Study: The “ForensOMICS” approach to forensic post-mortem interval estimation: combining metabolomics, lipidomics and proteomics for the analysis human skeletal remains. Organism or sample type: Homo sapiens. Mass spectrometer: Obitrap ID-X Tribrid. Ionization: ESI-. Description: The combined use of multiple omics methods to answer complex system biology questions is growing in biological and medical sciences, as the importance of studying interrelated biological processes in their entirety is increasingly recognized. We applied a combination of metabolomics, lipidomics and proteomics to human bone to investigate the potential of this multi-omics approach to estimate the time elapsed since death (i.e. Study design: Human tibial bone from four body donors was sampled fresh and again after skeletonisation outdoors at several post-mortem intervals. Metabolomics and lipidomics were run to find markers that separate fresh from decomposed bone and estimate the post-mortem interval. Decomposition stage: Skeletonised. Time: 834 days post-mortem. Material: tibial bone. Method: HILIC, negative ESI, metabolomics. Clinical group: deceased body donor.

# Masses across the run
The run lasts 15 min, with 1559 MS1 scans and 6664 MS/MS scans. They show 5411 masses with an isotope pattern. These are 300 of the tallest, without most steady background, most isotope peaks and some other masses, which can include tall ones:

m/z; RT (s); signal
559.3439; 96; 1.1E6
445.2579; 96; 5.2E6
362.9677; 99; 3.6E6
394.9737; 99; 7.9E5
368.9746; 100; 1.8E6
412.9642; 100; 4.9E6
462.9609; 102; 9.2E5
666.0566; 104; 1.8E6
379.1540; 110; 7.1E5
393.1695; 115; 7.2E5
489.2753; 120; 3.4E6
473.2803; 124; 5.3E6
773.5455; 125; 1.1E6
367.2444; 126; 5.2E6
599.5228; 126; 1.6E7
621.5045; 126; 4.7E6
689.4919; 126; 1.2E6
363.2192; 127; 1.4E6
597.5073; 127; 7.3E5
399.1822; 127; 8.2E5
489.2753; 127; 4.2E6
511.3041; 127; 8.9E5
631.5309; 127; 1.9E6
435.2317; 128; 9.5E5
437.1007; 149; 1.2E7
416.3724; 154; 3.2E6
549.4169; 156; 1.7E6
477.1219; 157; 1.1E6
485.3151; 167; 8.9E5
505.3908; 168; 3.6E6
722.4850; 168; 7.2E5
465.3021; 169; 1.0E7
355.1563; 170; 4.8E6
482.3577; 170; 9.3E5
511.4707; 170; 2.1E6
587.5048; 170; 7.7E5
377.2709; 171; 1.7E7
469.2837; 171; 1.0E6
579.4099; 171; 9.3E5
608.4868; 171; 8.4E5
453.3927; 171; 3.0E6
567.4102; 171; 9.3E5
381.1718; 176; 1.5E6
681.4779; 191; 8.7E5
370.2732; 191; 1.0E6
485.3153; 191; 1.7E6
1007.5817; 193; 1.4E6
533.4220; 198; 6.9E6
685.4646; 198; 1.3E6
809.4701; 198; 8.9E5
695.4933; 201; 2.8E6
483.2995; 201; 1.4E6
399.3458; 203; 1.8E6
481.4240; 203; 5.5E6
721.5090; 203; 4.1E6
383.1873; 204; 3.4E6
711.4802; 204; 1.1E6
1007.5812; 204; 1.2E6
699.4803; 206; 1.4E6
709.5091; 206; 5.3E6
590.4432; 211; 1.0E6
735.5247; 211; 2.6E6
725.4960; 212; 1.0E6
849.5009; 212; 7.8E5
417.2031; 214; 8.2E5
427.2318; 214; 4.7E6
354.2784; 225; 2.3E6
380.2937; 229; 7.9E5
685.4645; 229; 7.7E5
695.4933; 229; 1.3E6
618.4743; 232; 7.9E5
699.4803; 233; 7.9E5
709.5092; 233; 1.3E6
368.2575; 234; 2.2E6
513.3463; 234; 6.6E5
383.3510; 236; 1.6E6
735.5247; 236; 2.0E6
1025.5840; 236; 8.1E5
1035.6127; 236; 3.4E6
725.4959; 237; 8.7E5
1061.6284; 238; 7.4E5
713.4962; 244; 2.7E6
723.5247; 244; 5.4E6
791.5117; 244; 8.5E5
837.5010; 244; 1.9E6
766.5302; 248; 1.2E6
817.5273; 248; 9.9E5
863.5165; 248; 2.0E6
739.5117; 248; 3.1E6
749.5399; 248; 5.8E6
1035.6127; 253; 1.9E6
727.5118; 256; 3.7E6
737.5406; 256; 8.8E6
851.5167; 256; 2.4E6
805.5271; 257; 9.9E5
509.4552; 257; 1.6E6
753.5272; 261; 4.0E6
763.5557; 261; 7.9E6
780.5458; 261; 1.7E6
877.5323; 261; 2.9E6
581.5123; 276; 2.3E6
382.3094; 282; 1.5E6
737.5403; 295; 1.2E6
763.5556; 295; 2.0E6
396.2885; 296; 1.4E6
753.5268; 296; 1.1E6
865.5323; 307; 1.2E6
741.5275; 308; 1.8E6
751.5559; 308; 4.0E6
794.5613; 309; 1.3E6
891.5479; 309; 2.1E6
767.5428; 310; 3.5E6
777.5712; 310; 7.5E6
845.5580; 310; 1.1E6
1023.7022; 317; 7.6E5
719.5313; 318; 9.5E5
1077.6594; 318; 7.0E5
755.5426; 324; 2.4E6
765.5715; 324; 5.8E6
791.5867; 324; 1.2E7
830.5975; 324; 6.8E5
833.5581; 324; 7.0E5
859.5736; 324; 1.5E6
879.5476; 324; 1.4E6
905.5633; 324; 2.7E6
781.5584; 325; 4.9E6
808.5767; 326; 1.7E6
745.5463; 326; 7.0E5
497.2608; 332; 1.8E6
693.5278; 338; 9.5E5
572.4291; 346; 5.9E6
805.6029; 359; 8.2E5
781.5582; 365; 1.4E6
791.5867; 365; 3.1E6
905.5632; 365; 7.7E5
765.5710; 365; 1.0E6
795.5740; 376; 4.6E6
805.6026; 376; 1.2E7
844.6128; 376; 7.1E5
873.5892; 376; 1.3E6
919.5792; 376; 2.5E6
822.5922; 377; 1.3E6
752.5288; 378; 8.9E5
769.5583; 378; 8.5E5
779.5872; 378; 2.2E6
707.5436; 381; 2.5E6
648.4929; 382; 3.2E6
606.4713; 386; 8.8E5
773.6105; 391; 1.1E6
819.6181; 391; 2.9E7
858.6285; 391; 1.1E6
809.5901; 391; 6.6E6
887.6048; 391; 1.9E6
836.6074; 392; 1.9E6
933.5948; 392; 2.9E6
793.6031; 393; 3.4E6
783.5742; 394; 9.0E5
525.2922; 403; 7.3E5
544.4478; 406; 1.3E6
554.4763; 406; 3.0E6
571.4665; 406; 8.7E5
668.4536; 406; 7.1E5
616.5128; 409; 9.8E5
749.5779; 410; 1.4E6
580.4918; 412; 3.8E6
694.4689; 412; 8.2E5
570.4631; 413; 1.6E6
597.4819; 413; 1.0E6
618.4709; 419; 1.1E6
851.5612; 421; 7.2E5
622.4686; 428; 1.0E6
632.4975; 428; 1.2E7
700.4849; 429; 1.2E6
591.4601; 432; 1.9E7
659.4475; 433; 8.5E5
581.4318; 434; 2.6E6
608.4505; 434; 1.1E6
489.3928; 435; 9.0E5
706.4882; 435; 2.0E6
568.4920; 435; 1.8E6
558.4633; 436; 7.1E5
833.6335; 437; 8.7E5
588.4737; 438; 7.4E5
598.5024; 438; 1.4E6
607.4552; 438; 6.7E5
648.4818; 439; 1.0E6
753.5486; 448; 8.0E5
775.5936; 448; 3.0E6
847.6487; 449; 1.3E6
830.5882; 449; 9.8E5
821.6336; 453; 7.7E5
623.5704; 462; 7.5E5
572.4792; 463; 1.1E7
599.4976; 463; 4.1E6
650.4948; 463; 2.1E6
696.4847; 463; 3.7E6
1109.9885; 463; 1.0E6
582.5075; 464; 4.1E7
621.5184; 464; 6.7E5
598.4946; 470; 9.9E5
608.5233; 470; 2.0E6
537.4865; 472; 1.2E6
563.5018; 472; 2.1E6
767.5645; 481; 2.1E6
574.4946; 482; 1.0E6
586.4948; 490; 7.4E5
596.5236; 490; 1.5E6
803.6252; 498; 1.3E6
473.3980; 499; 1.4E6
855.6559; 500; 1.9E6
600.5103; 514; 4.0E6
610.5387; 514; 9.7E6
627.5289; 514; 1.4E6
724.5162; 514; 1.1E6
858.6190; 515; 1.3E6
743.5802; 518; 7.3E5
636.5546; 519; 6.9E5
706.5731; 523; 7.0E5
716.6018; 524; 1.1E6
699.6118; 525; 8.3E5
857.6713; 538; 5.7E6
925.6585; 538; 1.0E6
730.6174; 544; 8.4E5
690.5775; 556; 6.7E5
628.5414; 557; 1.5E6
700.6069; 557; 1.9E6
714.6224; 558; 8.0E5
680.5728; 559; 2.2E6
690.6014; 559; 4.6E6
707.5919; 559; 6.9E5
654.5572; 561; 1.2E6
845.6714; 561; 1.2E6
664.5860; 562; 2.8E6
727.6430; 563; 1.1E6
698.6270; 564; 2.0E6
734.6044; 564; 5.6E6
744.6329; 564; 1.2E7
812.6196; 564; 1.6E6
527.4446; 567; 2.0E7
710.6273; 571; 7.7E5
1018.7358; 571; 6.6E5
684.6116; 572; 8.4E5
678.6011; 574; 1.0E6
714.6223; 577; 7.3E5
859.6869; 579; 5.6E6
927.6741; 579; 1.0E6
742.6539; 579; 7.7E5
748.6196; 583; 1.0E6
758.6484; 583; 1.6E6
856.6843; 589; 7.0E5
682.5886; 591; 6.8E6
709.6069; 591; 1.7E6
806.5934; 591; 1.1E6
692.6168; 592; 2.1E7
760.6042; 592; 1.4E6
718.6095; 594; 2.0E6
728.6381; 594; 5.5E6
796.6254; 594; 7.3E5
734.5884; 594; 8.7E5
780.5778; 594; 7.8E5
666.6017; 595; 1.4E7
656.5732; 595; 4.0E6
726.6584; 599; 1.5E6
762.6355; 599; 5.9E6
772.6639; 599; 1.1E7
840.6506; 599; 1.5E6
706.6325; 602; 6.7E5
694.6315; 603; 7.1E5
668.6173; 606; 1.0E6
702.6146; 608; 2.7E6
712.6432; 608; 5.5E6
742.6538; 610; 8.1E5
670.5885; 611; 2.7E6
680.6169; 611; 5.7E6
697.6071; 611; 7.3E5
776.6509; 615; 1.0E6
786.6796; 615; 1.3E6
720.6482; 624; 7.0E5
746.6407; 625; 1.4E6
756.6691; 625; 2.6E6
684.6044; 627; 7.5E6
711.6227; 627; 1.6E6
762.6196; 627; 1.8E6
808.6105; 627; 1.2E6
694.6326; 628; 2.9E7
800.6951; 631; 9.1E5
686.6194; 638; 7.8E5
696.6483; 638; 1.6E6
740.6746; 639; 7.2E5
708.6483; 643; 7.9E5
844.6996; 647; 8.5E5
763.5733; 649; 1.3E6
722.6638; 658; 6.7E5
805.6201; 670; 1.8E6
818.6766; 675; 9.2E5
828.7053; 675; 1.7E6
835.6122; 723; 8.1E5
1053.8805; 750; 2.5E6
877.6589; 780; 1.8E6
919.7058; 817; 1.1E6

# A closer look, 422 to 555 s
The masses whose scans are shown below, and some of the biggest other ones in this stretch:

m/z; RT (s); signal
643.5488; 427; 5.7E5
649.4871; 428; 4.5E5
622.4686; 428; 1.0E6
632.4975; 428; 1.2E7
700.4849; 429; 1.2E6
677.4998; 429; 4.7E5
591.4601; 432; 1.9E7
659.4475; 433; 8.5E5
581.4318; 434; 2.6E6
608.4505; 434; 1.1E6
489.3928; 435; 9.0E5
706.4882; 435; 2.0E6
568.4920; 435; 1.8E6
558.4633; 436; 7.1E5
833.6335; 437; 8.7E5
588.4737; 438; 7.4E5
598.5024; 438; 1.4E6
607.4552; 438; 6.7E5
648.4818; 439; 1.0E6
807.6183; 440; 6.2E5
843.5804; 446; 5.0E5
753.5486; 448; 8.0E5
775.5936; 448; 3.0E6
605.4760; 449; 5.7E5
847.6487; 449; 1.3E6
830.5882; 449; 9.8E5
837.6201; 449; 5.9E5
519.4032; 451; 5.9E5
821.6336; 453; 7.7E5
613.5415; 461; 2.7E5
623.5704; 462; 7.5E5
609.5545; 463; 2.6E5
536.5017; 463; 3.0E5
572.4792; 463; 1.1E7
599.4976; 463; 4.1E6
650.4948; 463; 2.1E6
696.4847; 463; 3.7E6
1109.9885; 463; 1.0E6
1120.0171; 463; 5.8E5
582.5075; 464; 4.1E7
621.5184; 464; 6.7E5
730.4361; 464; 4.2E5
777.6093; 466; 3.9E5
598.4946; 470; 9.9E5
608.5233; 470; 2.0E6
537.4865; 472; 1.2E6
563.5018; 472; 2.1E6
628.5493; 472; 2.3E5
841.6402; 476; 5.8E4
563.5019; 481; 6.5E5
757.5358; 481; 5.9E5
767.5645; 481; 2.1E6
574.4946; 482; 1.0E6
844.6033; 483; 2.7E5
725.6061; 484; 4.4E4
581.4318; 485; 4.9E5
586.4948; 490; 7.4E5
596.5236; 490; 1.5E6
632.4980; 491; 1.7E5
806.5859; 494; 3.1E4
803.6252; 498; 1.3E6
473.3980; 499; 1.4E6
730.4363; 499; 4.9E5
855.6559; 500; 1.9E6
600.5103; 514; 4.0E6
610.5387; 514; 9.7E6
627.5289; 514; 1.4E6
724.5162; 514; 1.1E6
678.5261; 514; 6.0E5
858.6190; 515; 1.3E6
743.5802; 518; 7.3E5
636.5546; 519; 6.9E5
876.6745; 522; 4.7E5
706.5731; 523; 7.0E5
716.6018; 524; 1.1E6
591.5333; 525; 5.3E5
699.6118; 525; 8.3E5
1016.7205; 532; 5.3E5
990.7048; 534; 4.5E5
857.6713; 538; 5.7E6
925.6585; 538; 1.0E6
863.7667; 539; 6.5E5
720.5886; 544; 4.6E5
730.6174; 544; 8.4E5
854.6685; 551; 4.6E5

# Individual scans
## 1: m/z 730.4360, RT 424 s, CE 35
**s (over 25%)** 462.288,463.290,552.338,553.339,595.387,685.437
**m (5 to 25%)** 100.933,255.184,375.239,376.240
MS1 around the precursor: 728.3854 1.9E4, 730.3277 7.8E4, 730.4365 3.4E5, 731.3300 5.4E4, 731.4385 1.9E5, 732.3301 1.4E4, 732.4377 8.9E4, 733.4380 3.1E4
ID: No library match. Ranked ion formulas (unconfirmed): C37H64NO13-, score 0.48.

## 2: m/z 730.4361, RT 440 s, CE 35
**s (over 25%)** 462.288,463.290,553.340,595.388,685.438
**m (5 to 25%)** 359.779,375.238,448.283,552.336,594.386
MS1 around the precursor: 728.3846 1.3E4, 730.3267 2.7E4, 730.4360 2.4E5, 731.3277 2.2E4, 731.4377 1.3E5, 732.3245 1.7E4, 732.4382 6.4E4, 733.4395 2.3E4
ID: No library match. Ranked ion formulas (unconfirmed): C37H64NO13-, score 0.21.

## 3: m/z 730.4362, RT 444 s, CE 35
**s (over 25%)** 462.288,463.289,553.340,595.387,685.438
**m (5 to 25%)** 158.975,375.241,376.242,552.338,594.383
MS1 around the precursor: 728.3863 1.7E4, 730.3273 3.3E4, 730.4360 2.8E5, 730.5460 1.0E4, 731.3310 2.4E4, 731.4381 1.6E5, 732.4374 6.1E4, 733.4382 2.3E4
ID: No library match. Ranked ion formulas (unconfirmed): C37H64NO13-, score 0.47.

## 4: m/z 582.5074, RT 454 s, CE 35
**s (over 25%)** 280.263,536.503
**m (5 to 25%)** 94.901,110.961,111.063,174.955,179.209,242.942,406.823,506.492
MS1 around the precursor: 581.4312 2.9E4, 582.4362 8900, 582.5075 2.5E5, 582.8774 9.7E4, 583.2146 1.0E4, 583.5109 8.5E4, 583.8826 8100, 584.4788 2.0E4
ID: Ion formula C35H68NO5-; adduct and structure open. Confidence 1.00. Likely class: Sphingolipids.
Peak formulas, by exact mass:
280.263 = C18H34NO-
506.492 = C33H64NO2- loss of C2H4O3
536.503 = C34H66NO3- loss of CH2O2

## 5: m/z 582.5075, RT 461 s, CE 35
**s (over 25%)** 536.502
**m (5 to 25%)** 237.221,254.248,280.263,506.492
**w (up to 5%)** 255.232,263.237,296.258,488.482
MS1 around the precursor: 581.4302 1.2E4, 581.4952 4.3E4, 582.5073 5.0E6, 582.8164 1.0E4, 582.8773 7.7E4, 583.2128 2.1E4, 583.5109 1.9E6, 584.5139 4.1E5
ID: Ion formula C35H68NO5-; adduct and structure open. Confidence 1.00. Likely class: Sphingolipids.
Peak formulas, by exact mass:
237.221 = C16H29O-
254.248 = C16H32NO-
263.237 = C18H31O-
280.263 = C18H34NO-
488.482 = C33H62NO- loss of C2H6O4
506.492 = C33H64NO2- loss of C2H4O3
536.502 = C34H66NO3- loss of CH2O2

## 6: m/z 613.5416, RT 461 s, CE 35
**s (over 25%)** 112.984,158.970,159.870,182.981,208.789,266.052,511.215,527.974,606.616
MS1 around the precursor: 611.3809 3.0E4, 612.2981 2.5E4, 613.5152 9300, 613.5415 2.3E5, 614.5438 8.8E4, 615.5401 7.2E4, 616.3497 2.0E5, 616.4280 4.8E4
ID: Reads as inorganic or metal-containing ion. Confidence 0.65.

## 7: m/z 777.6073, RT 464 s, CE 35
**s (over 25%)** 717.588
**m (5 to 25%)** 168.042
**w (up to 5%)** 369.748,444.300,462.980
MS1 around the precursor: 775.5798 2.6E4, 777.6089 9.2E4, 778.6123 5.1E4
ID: Lipid: SM 36:0;O2 (C41H85N2O6P, [M+HCOO]-).
Peak formulas, by exact mass:
168.042 = C4H11NO4P-
717.588 = C40H82N2O6P- loss of C2H4O2

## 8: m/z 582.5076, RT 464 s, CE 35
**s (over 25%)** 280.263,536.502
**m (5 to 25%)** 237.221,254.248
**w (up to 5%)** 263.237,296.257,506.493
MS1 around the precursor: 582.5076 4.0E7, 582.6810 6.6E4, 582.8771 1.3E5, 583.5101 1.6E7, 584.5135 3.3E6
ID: Ion formula C35H68NO5-; adduct and structure open. Confidence 1.00. Likely class: Sphingolipids.
Peak formulas, by exact mass:
237.221 = C16H29O-
254.248 = C16H32NO-
280.263 = C18H34NO-
296.257 = C18H34NO2-
506.493 = C33H64NO2- loss of C2H4O3
536.502 = C34H66NO3- loss of CH2O2

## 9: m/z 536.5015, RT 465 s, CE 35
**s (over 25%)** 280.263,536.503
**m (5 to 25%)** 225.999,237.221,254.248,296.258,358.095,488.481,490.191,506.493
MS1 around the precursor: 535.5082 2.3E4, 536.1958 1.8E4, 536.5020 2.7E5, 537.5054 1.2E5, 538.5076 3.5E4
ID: Appears at about the same time as scan 4, and together they fit one molecule, C34H67NO3, as [M+HCOO]- there and [M-H]- here. [M-H]- of C34H67NO3. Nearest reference: Cer 34:1;O2; the fit is partial. Belongs to ceramide.
Peak formulas, by exact mass:
237.221 = C16H29O-
254.248 = C16H32NO-
280.263 = C18H34NO-
296.258 = C18H34NO2-
488.481 = C33H62NO- loss of CH4O2
506.493 = C33H64NO2- loss of CH2O
536.503 = C34H66NO3- precursor

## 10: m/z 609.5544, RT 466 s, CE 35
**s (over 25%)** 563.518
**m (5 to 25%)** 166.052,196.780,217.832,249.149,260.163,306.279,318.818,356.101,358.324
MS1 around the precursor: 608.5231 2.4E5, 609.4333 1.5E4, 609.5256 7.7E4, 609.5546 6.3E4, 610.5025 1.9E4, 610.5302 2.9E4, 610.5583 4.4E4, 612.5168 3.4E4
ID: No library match. Ranked ion formulas (unconfirmed): C37H73N2O4-, score 0.15. The spectrum may be mixed.

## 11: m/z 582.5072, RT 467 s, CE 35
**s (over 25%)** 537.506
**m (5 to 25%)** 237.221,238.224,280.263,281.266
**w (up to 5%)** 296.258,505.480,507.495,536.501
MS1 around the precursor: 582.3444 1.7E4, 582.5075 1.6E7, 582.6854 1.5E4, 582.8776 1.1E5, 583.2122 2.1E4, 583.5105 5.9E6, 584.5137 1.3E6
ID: Elutes with scan 9, and together they fit one molecule, C34H67NO3, as [M-H]- there and [M+HCOO]- here. That would make the ion C35H68NO5-.
Peak formulas, by exact mass:
237.221 = C16H29O-
280.263 = C18H34NO-

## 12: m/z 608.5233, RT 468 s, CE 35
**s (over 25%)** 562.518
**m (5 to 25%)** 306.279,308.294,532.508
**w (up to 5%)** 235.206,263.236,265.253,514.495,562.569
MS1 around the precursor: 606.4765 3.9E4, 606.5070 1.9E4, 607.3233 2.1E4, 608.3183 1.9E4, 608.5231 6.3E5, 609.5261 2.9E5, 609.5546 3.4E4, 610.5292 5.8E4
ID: Ion formula C37H70NO5-; adduct and structure open. Confidence 1.00.
Peak formulas, by exact mass:
263.236 = C18H31O-
306.279 = C20H36NO-
308.294 = C20H38NO-
532.508 = C35H66NO2- loss of C2H4O3
562.518 = C36H68NO3- loss of CH2O2

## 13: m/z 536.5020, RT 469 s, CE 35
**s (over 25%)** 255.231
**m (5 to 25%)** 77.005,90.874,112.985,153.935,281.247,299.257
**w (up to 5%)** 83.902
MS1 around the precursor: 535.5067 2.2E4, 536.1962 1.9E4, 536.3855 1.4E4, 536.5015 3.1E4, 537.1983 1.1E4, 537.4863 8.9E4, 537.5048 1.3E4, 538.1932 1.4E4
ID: This mass peaks at the same time as that of scan 4, and together they fit one molecule, C34H67NO3, as [M+HCOO]- there and [M-H]- here. [M-H]- of Cer 34:1;O2, C34H67NO3. Another ion of the same compound would help confirm this. Confidence 0.91.
Peak formulas, by exact mass:
255.231 = C16H31O2-
281.247 = C18H33O2-
299.257 = C18H35O3-

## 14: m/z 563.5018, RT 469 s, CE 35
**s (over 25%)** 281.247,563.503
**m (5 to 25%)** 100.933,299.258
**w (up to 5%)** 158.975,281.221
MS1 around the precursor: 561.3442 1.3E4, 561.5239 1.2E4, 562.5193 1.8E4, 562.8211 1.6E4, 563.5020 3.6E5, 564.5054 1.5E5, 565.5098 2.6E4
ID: Ion formula C36H67O4-; adduct and structure open. Confidence 1.00. Likely class: Fatty Acyls.
Peak formulas, by exact mass:
281.247 = C18H33O2-
299.258 = C18H35O3-
563.503 = C36H67O4- precursor

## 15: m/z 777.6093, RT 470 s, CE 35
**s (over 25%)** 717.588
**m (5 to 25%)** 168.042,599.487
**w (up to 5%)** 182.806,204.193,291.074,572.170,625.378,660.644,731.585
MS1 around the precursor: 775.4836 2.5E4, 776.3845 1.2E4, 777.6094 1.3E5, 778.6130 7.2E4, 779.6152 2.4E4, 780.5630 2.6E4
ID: Level 3: SM 36:0;O2 | C41H85N2O6P | [M+HCOO]-.
Peak formulas, by exact mass:
168.042 = C4H11NO4P-
717.588 = C40H82N2O6P- loss of C2H4O2

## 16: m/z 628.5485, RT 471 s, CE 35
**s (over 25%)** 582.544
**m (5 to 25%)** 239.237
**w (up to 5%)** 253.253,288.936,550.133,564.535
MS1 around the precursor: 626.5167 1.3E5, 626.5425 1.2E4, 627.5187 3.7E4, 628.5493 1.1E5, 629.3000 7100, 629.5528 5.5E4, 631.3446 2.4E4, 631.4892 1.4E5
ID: Ion formula C37H74NO6-; adduct and structure open. Confidence 1.00. Likely class: Sphingolipids.
Peak formulas, by exact mass:
239.237 = C16H31O-
582.544 = C36H72NO4- loss of CH2O2

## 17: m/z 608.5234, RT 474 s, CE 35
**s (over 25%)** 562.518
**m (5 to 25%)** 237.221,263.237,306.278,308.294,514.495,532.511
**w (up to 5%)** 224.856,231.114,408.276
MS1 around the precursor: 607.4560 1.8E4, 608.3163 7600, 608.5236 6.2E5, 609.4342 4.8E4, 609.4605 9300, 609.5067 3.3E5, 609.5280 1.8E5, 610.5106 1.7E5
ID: Ion formula C37H70NO5-; adduct and structure open. Confidence 1.00.
Peak formulas, by exact mass:
237.221 = C16H29O-
263.237 = C18H31O-
306.278 = C20H36NO-
308.294 = C20H38NO-
514.495 = C35H64NO- loss of C2H6O4
532.511 = C35H66NO2- loss of C2H4O3
562.518 = C36H68NO3- loss of CH2O2

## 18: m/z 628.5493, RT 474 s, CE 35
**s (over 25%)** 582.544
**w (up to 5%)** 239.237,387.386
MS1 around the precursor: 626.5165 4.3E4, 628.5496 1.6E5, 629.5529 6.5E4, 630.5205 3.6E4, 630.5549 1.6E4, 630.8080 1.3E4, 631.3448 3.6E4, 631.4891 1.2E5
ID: Ion formula C37H74NO6-; adduct and structure open. Confidence 1.00. Likely class: Sphingolipids.
Peak formulas, by exact mass:
239.237 = C16H31O-
582.544 = C36H72NO4- loss of CH2O2

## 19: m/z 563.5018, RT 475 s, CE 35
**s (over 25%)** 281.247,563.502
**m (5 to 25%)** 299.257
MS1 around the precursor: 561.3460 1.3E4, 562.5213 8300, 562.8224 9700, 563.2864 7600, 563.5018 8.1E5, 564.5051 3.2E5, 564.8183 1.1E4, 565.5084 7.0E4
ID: Ion formula C36H67O4-; adduct and structure open. Confidence 1.00. Likely class: Fatty Acyls.
Peak formulas, by exact mass:
281.247 = C18H33O2-
299.257 = C18H35O3-
563.502 = C36H67O4- precursor

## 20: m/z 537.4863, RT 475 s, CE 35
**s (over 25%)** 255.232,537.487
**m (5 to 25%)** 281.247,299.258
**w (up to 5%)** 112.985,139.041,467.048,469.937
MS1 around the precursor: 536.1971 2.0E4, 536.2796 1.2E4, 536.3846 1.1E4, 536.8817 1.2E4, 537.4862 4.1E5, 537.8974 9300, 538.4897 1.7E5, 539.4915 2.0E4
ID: Ion formula C34H65O4-; adduct and structure open. Confidence 0.99. Likely class: Fatty Acyls.
Peak formulas, by exact mass:
255.232 = C16H31O2-
281.247 = C18H33O2-
299.258 = C18H35O3-
537.487 = C34H65O4- precursor

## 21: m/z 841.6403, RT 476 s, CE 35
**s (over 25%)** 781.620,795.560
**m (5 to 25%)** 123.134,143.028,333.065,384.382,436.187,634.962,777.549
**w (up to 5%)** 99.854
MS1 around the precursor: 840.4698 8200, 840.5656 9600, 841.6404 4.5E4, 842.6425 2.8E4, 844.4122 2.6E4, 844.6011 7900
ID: [M+HCOO]- of SM 41:3;O2, C46H89N2O6P. Confidence 0.94.
Peak formulas, by exact mass:
384.382 = C24H50NO2-
781.620 = C45H86N2O6P- loss of C2H4O2

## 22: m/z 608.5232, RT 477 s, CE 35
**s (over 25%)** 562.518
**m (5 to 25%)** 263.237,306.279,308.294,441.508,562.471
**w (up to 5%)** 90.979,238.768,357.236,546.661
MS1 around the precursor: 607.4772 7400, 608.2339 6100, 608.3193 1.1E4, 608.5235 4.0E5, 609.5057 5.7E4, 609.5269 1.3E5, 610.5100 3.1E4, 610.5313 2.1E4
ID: Ion formula C37H70NO5-; adduct and structure open. Confidence 1.00.
Peak formulas, by exact mass:
263.237 = C18H31O-
306.279 = C20H36NO-
308.294 = C20H38NO-
562.518 = C36H68NO3- loss of CH2O2

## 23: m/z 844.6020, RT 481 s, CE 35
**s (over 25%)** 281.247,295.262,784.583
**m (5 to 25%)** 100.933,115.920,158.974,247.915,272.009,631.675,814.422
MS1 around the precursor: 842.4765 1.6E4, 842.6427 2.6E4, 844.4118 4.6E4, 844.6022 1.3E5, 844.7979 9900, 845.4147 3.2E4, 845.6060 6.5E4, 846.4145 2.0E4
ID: phosphatidylcholine; PC 18:1_19:1; C45H86NO8P; [M+HCOO]-.
Peak formulas, by exact mass:
281.247 = C18H33O2-
295.262 = C19H35O2-
631.675 = C44H87O-
784.583 = C44H83NO8P- loss of C2H4O2

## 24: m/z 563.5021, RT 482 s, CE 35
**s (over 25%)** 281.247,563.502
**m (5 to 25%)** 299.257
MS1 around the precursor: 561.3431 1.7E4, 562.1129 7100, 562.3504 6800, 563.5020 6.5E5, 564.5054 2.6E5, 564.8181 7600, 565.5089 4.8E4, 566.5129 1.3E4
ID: Ion formula C36H67O4-; adduct and structure open. Confidence 1.00. Likely class: Fatty Acyls.
Peak formulas, by exact mass:
281.247 = C18H33O2-
299.257 = C18H35O3-
563.502 = C36H67O4- precursor

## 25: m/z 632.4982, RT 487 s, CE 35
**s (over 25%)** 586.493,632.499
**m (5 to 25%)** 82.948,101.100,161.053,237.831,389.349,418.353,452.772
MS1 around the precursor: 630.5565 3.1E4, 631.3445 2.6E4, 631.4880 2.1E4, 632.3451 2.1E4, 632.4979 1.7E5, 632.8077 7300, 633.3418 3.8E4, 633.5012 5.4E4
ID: Ion formula C36H71ClNO5-; adduct and structure open. Another ion of the same compound would help confirm this. Confidence 0.92.
Peak formulas, by exact mass:
418.353 = C23H48NO5-
586.493 = C35H69ClNO3- loss of CH2O2
632.499 = C36H71ClNO5- precursor

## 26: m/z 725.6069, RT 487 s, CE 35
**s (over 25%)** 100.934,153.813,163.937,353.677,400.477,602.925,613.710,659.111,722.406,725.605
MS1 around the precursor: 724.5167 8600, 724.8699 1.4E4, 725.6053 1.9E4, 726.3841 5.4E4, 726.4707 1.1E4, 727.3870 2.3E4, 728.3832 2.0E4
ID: Tentative composition C47H81O5-. A better scan would help confirm this. Some main peaks are unassigned, so the spectrum may be mixed.

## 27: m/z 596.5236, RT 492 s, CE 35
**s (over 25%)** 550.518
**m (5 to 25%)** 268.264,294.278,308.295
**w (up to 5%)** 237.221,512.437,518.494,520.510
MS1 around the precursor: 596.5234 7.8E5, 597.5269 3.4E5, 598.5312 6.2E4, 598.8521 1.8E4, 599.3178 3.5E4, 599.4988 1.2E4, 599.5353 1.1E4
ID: Tentative: Cer 35:1;O2 (C35H69NO3, [M+HCOO]-). Class: ceramide.
Peak formulas, by exact mass:
237.221 = C16H29O-
268.264 = C17H34NO-
294.278 = C19H36NO-
520.510 = C34H66NO2- loss of C2H4O3
550.518 = C35H68NO3- loss of CH2O2

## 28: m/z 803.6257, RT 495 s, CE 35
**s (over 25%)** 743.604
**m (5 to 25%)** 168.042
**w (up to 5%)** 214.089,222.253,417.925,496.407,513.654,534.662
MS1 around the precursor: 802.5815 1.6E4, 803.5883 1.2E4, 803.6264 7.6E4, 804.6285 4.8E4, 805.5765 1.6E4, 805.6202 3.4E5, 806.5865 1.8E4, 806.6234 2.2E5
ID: [M+HCOO]- of SM 38:1;O2, C43H87N2O6P (rule-based lipid annotation). Sum composition; the individual chains are not resolved.
Peak formulas, by exact mass:
168.042 = C4H11NO4P-
743.604 = C42H84N2O6P- loss of C2H4O2

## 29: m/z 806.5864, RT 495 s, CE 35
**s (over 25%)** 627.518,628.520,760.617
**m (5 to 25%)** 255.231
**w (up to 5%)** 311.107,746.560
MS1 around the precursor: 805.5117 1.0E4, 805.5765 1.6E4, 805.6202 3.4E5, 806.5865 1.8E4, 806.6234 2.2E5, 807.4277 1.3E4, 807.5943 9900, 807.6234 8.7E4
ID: Likely the lipid PC 34:0 (C42H84NO8P, [M+HCOO]-). A better scan would help confirm this. Confidence 0.88. The spectrum may be mixed.
Peak formulas, by exact mass:
255.231 = C16H31O2-
627.518 = C37H71O7-

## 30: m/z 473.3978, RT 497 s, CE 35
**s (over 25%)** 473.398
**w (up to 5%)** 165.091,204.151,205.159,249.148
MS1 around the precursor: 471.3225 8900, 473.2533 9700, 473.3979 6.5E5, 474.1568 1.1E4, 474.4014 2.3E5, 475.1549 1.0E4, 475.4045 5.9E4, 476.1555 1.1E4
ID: Likely formula C31H54O3 ([M-H]-, ion C31H53O3-). Confidence 0.99. Likely class: Benzene and substituted derivatives.
Peak formulas, by exact mass:
165.091 = C10H13O2-
205.159 = C14H21O-
249.148 = C15H21O3-
473.398 = C31H53O3- precursor
Possible structures for C31H54O3 [M-H]- (probability):
hexadecyl 3,5-ditert-butyl-4-hydroxybenzoate, CCCCCCCCCCCCCCCCOC(=O)c1cc(C(C)(C)C)c(O)c(C(C)(C)C)c1, p=46%
hexadecyl 3,5-dibutyl-4-hydroxybenzoate, CCCCCCCCCCCCCCCCOC(=O)c1cc(CCCC)c(O)c(CCCC)c1, p=12%
hexadecyl 4-hydroxy-3,5-bis(2-methylpropyl)benzoate, CCCCCCCCCCCCCCCCOC(=O)c1cc(CC(C)C)c(O)c(CC(C)C)c1, p=4%
something else, p=38%

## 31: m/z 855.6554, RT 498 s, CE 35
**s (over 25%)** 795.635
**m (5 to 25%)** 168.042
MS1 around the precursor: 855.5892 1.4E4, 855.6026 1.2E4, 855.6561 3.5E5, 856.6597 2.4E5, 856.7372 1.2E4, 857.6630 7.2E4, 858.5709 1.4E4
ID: Likely formula C47H91N2O6P ([M+HCOO]-, ion C48H92N2O8P-). Confidence 0.99. Likely class: Sphingolipids.
Peak formulas, by exact mass:
168.042 = C4H11NO4P-
795.635 = C46H88N2O6P- loss of C2H4O2

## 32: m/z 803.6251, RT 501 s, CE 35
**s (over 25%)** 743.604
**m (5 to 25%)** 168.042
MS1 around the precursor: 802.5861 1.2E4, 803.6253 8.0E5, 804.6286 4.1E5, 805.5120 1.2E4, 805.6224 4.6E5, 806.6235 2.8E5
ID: [M+HCOO]- of SM 38:1;O2, C43H87N2O6P. Confidence 0.99.
Peak formulas, by exact mass:
168.042 = C4H11NO4P-
743.604 = C42H84N2O6P- loss of C2H4O2

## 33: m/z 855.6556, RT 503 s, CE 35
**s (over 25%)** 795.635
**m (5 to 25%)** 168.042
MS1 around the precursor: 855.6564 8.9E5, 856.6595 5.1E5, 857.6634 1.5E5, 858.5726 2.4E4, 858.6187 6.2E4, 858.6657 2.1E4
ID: Likely formula C47H91N2O6P ([M+HCOO]-, ion C48H92N2O8P-). Confidence 0.99. Likely class: Sphingolipids.
Peak formulas, by exact mass:
168.042 = C4H11NO4P-
795.635 = C46H88N2O6P- loss of C2H4O2

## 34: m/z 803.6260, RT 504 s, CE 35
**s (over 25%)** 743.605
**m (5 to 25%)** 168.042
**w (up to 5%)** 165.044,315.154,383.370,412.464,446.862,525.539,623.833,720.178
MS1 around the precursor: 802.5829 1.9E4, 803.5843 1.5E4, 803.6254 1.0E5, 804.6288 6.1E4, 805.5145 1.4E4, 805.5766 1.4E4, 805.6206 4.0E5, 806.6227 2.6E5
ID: [M+HCOO]- of SM 38:1;O2, C43H87N2O6P (rule-based lipid annotation).
Peak formulas, by exact mass:
168.042 = C4H11NO4P-
743.605 = C42H84N2O6P- loss of C2H4O2

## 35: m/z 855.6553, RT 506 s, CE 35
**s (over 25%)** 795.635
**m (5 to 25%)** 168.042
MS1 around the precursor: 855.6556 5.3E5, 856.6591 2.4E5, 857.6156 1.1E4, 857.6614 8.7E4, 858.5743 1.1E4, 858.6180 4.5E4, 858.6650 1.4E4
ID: [M+HCOO]- of SM 42:3;O2, C47H91N2O6P. Confidence 0.98.
Peak formulas, by exact mass:
168.042 = C4H11NO4P-
795.635 = C46H88N2O6P- loss of C2H4O2

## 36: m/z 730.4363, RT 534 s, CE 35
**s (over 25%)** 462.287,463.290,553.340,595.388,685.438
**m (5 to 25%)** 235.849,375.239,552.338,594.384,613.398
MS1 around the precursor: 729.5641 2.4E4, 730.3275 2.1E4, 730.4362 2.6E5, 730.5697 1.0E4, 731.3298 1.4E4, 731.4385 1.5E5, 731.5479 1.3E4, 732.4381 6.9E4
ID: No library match. Ranked ion formulas (unconfirmed): C37H64NO13-, score 0.22.

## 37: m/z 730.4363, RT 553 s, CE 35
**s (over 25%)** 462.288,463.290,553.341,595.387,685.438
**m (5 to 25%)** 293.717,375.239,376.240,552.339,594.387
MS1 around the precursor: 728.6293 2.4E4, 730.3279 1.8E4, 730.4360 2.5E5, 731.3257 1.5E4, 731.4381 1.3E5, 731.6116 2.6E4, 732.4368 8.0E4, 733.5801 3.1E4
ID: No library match. Ranked ion formulas (unconfirmed): C37H64NO13-, score 0.21.

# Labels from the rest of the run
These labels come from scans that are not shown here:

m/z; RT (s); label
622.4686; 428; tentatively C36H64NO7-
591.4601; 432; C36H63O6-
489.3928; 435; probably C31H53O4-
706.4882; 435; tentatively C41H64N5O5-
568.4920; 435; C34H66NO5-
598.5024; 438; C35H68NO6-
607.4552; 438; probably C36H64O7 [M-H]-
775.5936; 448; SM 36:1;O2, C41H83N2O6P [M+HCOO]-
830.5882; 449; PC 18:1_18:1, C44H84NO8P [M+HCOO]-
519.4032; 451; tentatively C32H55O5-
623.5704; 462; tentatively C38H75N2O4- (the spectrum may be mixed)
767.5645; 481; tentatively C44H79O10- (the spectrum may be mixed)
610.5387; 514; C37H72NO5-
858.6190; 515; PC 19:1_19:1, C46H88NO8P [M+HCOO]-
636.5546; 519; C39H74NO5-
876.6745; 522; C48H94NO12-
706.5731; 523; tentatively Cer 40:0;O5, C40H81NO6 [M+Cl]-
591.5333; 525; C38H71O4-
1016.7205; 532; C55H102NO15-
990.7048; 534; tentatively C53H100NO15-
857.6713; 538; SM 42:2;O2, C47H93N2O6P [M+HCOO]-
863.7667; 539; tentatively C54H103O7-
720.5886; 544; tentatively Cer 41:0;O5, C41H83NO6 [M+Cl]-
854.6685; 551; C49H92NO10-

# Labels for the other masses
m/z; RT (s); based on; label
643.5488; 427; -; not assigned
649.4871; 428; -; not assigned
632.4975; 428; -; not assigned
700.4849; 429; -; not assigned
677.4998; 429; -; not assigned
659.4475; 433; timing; probably [M+HCOO+HCOONa]- of the molecule that gives 591.4601 (C35H62O4)
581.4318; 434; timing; probably [M+Cl]- of the molecule that gives 591.4601 (C35H62O4)
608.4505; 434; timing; probably [M+NO3]- of the molecule that gives 591.4601 (C35H62O4)
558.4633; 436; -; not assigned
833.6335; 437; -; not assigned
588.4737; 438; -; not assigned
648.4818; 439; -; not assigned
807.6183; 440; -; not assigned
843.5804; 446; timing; probably [M+HCOO+HCOONa]- of the molecule that gives 775.5936 (SM 36:1;O2)
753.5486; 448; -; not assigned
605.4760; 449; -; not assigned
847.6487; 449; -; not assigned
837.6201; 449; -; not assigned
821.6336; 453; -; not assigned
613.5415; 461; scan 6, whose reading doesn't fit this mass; not assigned
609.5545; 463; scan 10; not assigned
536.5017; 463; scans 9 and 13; likely Cer 34:1;O2, C34H67NO3 [M-H]-
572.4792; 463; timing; probably [M+Cl]- of the molecule that gives 536.5017 (likely Cer 34:1;O2)
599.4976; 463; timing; probably [M+NO3]- of the molecule that gives 536.5017 (likely Cer 34:1;O2)
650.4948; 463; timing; probably [M+CF3COO]- of the molecule that gives 536.5017 (likely Cer 34:1;O2)
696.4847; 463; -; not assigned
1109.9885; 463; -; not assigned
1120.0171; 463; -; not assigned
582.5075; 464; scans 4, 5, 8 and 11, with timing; probably [M+HCOO]- of the molecule that gives 536.5017 (likely Cer 34:1;O2)
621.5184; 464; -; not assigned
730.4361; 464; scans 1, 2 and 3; not assigned
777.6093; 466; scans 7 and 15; SM 36:0;O2, C41H85N2O6P [M+HCOO]-
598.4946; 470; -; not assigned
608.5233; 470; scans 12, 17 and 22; C37H70NO5-
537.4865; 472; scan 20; C34H65O4-
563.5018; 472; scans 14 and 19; C36H67O4-
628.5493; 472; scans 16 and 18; C37H74NO6-
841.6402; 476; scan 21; SM 41:3;O2, C46H89N2O6P [M+HCOO]-
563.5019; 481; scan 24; C36H67O4-
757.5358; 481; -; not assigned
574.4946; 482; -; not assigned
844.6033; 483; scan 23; PC 18:1_19:1, C45H86NO8P [M+HCOO]-
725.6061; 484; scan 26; tentatively C47H81O5- (the spectrum may be mixed)
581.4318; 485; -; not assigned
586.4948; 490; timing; probably [M+Cl]- of the molecule that gives 596.5236 (tentatively Cer 35:1;O2 or an isomer)
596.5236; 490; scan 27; tentatively Cer 35:1;O2 or an isomer, C35H69NO3 [M+HCOO]-
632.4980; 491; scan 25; probably C36H71ClNO5-
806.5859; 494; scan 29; likely PC 34:0, C42H84NO8P [M+HCOO]- (the spectrum may be mixed)
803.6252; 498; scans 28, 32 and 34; SM 38:1;O2, C43H87N2O6P [M+HCOO]-
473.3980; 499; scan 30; probably C31H54O3 [M-H]-
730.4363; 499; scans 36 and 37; not assigned
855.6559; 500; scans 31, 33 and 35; SM 42:3;O2, C47H91N2O6P [M+HCOO]-
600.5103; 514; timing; probably [M+Cl]- of the molecule that gives 610.5387 (C36H71NO3)
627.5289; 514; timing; probably [M+NO3]- of the molecule that gives 610.5387 (C36H71NO3)
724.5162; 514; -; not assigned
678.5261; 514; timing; probably [M+HCOO+HCOONa]- of the molecule that gives 610.5387 (C36H71NO3)
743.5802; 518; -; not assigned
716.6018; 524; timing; probably [M+HCOO]- of the molecule that gives 706.5731 (tentatively Cer 40:0;O5)
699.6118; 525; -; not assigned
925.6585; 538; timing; probably [M+HCOO+HCOONa]- of the molecule that gives 857.6713 (SM 42:2;O2)
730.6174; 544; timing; probably [M+HCOO]- of the molecule that gives 720.5886 (tentatively Cer 41:0;O5)

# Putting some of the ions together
- At 432 s, 4 masses probably come from one molecule, C35H62O4: 591.4601 [M+HCOO]-, 581.4318 [M+Cl]-, 608.4505 [M+NO3]- and 659.4475 [M+HCOO+HCOONa]-.
- At 448 s, 2 masses probably come from one molecule, SM 36:1;O2 (C41H83N2O6P): 775.5936 [M+HCOO]- and 843.5804 [M+HCOO+HCOONa]-.
- At 463 s, 5 masses probably come from one molecule, likely Cer 34:1;O2 (C34H67NO3): 536.5017 [M-H]-, 582.5075 [M+HCOO]-, 572.4792 [M+Cl]-, 599.4976 [M+NO3]- and 650.4948 [M+CF3COO]-.
- At 490 s, 2 masses probably come from one molecule, tentatively Cer 35:1;O2 or an isomer (C35H69NO3): 596.5236 [M+HCOO]- and 586.4948 [M+Cl]-.
- At 514 s, 4 masses probably come from one molecule, C36H71NO3: 610.5387 [M+HCOO]-, 600.5103 [M+Cl]-, 627.5289 [M+NO3]- and 678.5261 [M+HCOO+HCOONa]-.
- At 523 s, 2 masses probably come from one molecule, tentatively Cer 40:0;O5 (C40H81NO6): 706.5731 [M+Cl]- and 716.6018 [M+HCOO]-.
- At 538 s, 2 masses probably come from one molecule, SM 42:2;O2 (C47H93N2O6P): 857.6713 [M+HCOO]- and 925.6585 [M+HCOO+HCOONa]-.
- At 544 s, 2 masses probably come from one molecule, tentatively Cer 41:0;O5 (C41H83NO6): 720.5886 [M+Cl]- and 730.6174 [M+HCOO]-.